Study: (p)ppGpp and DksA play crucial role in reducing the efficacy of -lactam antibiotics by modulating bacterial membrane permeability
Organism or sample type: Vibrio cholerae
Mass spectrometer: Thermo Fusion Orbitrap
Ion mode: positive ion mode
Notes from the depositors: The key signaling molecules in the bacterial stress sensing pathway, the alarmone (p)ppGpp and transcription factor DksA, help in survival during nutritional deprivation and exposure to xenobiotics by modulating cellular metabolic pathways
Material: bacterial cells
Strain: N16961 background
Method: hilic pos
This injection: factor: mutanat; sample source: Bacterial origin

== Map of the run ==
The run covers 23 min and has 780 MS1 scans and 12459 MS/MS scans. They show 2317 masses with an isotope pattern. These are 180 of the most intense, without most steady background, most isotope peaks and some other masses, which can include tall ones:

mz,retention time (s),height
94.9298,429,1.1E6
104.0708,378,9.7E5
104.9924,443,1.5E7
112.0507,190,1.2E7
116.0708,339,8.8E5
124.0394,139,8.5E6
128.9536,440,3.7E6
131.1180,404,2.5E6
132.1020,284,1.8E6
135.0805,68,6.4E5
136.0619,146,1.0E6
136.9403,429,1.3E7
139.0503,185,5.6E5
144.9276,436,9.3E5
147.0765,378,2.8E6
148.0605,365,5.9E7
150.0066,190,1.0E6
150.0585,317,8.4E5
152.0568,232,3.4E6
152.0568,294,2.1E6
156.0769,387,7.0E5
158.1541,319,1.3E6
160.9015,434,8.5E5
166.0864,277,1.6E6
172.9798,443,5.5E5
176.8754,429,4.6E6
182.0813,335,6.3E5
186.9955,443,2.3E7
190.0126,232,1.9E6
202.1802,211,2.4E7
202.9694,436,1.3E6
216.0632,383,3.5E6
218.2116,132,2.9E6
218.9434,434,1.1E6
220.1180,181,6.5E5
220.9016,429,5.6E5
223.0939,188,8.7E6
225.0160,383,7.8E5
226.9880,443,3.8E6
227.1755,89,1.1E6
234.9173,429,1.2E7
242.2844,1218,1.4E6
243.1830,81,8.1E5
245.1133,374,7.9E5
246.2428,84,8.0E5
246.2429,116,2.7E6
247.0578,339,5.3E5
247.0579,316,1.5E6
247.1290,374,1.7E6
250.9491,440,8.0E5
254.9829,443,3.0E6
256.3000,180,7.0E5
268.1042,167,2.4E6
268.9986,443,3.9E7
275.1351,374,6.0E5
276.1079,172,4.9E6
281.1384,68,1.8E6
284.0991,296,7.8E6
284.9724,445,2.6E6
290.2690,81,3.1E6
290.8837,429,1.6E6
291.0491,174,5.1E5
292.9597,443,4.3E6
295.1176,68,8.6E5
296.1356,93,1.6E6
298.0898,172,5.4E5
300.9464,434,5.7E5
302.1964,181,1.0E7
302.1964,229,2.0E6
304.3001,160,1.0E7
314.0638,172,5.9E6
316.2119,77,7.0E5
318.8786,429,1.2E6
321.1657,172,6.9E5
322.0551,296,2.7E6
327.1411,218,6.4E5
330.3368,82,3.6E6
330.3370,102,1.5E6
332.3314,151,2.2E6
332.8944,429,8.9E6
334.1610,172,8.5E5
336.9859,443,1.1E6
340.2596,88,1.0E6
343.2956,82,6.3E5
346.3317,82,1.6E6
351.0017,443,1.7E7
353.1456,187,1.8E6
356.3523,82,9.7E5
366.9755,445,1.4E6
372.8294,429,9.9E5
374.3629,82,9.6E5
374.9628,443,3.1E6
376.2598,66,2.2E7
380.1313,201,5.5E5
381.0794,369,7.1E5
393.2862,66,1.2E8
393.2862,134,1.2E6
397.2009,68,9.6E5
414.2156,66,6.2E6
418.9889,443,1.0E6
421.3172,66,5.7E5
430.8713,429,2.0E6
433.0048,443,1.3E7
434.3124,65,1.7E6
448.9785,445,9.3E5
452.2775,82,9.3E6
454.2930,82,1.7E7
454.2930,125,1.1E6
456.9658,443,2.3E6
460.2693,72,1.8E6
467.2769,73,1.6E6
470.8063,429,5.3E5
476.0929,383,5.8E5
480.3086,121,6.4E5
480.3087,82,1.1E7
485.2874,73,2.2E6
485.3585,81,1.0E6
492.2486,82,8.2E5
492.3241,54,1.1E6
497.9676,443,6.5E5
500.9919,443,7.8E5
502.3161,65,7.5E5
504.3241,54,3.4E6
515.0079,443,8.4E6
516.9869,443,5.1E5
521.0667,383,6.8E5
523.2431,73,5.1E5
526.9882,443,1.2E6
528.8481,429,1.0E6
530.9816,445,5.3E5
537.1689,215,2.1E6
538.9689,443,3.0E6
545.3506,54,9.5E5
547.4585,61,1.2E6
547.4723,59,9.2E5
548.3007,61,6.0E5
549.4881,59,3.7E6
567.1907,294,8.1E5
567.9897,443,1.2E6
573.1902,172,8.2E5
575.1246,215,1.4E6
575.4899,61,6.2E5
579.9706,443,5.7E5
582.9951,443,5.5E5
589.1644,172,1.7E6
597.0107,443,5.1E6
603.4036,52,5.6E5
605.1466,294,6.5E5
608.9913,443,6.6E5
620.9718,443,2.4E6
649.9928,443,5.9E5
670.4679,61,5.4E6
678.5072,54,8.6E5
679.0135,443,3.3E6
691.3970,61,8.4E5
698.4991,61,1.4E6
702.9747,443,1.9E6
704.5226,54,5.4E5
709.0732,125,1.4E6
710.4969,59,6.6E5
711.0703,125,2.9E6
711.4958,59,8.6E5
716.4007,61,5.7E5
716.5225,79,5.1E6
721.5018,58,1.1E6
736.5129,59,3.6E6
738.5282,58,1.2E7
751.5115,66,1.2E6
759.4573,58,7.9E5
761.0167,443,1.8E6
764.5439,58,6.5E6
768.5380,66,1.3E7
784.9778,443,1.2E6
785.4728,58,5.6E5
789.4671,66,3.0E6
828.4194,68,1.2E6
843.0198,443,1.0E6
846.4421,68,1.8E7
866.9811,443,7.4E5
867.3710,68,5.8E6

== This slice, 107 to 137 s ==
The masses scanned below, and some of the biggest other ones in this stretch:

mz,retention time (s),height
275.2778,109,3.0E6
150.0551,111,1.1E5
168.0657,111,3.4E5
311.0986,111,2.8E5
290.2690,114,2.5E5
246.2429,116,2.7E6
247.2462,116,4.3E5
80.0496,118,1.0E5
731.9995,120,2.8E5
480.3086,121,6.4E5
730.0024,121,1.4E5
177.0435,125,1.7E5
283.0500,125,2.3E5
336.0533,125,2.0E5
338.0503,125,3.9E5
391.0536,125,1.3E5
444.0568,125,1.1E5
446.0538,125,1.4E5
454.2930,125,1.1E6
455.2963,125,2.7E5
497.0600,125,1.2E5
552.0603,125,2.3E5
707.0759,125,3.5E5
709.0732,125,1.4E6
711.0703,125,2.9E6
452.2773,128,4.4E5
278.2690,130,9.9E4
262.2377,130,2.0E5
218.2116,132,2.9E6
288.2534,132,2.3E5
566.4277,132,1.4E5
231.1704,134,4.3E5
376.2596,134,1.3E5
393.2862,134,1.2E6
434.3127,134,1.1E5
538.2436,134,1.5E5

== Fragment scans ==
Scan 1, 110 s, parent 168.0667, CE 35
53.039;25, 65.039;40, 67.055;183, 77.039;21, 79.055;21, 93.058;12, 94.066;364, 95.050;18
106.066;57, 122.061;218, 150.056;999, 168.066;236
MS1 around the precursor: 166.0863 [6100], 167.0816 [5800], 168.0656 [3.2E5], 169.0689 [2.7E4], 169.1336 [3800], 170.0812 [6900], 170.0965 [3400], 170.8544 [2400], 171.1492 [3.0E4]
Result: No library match. Formula: undetermined. Precursor loses H2O to 150.056, CH2O2 to 122.061, C2H2O3 to 94.066.

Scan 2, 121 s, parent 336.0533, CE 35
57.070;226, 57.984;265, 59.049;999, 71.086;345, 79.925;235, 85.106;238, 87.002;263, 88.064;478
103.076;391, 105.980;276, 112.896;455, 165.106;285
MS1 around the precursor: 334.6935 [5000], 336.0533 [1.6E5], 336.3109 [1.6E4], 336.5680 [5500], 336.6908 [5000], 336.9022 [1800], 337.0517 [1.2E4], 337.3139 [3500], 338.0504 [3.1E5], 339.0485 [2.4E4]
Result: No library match. Formula: undetermined.

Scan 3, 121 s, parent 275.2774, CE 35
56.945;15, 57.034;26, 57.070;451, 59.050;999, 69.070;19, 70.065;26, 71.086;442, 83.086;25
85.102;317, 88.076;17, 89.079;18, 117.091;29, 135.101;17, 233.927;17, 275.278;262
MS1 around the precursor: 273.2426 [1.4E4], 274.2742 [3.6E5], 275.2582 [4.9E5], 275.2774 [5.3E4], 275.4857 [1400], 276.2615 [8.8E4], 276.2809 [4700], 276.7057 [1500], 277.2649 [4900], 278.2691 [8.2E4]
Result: Ion formula C16H36NO2+; adduct and structure open. The selected precursor is its M+1 isotope peak. The spectrum may be mixed.

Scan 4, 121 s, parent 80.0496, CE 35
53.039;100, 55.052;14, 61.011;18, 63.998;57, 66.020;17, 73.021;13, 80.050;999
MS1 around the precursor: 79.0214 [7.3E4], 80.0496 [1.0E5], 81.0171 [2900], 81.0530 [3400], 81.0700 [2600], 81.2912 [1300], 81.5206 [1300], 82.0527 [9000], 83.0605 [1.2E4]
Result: Ion formula C5H6N+; adduct and structure open. This scan alone may not settle the call.

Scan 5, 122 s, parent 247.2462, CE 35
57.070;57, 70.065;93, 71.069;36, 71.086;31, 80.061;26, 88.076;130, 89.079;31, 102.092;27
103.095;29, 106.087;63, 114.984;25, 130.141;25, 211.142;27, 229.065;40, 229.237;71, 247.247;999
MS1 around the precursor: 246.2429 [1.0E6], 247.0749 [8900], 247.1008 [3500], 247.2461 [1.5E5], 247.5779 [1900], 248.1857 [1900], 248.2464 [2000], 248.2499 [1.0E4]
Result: Ion formula C14H32NO2+; adduct and structure open. The selected precursor is its M+1 isotope peak.

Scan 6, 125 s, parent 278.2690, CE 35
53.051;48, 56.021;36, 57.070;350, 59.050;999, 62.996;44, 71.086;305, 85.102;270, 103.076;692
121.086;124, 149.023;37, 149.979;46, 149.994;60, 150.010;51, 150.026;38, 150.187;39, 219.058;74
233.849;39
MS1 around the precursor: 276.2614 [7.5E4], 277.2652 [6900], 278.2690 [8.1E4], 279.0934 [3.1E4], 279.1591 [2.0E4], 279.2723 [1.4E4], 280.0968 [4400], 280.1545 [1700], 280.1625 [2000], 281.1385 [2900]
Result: [M+NH4]+ of C15H32O3; a weak lead is 1-[2-(2-methoxyethoxy)ethoxy]decane, CCCCCCCCCCOCCOCCOC or something close to it. Class: Organooxygen compounds.
Peak formulas, by exact mass:
- 57.070: C4H9+
- 59.050: C3H7O+
- 71.086: C5H11+
- 85.102: C6H13+
- 103.076: C5H11O2+
- 121.086: C5H13O3+

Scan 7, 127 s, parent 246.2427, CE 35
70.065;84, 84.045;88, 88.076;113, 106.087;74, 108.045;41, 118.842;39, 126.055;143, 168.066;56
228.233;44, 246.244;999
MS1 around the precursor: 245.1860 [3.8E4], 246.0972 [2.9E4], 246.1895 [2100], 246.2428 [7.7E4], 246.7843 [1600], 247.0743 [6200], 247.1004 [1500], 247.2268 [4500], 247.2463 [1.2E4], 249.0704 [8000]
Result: Ion formula C14H32NO2+; adduct and structure open.

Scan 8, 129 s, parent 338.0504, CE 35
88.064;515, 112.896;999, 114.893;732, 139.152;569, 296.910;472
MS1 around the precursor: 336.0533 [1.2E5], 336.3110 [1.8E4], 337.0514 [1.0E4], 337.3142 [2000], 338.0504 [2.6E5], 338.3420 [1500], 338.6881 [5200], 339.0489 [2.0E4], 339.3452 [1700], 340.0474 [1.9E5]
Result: Reads as inorganic or metal-containing ion.

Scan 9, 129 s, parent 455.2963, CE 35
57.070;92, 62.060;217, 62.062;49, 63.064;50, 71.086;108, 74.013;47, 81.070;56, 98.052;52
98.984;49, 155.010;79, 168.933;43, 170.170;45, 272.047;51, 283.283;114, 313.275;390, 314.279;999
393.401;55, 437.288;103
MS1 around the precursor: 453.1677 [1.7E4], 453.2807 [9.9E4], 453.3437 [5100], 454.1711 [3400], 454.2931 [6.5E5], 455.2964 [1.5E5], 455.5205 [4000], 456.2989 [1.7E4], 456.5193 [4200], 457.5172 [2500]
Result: Ion formula C21H45NO7P+; adduct and structure open. The selected precursor is its M+1 isotope peak.

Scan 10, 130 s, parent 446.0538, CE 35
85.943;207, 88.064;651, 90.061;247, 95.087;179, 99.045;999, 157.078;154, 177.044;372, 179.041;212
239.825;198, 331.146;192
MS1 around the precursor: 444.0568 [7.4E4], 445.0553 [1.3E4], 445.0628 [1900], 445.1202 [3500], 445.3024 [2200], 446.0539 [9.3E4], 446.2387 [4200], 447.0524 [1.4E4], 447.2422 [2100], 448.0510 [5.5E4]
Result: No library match. Formula: undetermined.

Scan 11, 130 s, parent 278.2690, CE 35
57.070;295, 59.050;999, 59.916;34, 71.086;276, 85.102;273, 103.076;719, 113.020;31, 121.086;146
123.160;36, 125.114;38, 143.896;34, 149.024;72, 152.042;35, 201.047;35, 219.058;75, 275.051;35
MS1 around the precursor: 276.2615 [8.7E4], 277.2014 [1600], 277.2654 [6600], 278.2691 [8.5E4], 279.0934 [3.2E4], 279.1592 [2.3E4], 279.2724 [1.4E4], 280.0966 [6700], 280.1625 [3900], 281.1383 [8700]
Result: [M+NH4]+ of C15H32O3; a weak lead is 1-[2-(2-methoxyethoxy)ethoxy]decane, CCCCCCCCCCOCCOCCOC or something close to it.
Peak formulas, by exact mass:
- 57.070: C4H9+
- 59.050: C3H7O+
- 71.086: C5H11+
- 85.102: C6H13+
- 103.076: C5H11O2+
- 121.086: C5H13O3+

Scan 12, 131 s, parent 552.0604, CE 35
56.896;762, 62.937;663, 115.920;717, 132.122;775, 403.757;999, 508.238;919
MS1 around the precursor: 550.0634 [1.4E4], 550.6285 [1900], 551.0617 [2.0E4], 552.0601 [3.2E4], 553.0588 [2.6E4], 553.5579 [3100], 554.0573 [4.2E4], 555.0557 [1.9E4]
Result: Reads as inorganic or metal-containing ion.

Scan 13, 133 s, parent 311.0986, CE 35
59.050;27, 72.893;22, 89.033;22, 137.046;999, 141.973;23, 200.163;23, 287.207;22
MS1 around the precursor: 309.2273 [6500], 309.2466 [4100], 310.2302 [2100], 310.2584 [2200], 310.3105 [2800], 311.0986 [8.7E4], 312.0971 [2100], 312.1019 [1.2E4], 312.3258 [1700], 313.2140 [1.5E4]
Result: Ion formula probably C12H15N4O6+.
Peak formulas, by exact mass:
- 137.046: C5H5N4O+
Ranked candidates for C12H14N4O6 [M+H]+:
- CC(=O)OCC1OC(n2cnc3c(=O)[nH]cnc32)C(O)C1O: 0.14
- O=C(O)CCC1OC(n2cnc3c(=O)[nH]cnc32)C(O)C1O: 0.04
- other: 0.82

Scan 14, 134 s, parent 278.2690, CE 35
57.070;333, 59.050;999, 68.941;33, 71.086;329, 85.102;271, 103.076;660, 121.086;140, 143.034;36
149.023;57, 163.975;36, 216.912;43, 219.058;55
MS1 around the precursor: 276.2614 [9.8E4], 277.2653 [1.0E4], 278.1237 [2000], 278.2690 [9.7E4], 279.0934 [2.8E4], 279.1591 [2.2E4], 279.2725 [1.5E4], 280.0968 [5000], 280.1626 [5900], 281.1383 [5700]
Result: [M+NH4]+ of C15H32O3; a weak lead is 1-[2-(2-methoxyethoxy)ethoxy]decane, CCCCCCCCCCOCCOCCOC or something close to it. Class: Organooxygen compounds.
Peak formulas, by exact mass:
- 57.070: C4H9+
- 59.050: C3H7O+
- 71.086: C5H11+
- 85.102: C6H13+
- 103.076: C5H11O2+
- 121.086: C5H13O3+

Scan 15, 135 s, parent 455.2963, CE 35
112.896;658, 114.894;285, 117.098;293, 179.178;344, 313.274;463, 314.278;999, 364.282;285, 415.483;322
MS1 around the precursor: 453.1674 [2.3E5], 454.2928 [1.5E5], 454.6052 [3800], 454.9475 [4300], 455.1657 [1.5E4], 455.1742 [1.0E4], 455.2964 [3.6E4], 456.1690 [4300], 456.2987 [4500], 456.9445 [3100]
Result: Ion formula probably C21H45NO7P+. The selected precursor is its M+1 isotope peak.

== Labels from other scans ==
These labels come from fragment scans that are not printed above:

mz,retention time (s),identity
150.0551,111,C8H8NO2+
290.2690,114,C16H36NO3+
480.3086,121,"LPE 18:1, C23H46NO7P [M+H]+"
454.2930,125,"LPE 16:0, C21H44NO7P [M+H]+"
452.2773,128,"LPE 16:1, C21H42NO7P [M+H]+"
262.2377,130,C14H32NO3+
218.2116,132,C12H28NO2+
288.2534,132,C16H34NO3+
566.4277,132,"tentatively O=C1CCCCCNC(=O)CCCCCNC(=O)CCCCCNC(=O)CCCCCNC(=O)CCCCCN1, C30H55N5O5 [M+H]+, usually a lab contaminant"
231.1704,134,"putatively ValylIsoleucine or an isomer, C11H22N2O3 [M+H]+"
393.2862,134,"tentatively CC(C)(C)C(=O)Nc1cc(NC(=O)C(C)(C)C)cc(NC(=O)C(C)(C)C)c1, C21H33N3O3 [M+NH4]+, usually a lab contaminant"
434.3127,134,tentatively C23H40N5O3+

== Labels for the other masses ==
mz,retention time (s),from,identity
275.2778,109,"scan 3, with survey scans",probably an isotope peak of 274.2745
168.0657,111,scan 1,unassigned
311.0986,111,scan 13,tentatively C12H15N4O6+
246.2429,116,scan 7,probably C14H32NO2+
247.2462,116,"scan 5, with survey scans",probably an isotope peak of 246.2429
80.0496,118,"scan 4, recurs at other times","probably C5H6N+ (perhaps background, or a peak's tail)"
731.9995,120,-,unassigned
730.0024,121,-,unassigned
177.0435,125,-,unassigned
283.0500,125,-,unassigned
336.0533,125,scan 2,unassigned
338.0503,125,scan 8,probably an inorganic or metal-containing ion
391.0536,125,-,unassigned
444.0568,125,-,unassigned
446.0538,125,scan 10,unassigned
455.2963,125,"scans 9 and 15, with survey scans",probably an isotope peak of 454.2930
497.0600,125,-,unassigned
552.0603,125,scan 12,probably an inorganic or metal-containing ion
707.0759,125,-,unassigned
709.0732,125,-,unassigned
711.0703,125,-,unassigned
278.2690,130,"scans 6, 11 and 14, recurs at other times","tentatively 1-[2-(2-methoxyethoxy)ethoxy]decane or an isomer, C15H32O3 [M+NH4]+, usually a lab contaminant (perhaps background, or a peak's tail)"
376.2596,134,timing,"probably [M+H]+ of the molecule that gives 393.2862 (C21H33N3O3), usually a lab contaminant"
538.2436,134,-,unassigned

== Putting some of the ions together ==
- At 134 s, 2 masses probably come from one molecule, tentatively CC(C)(C)C(=O)Nc1cc(NC(=O)C(C)(C)C)cc(NC(=O)C(C)(C)C)c1 (C21H33N3O3), usually a lab contaminant: 393.2862 [M+NH4]+ and 376.2596 [M+H]+.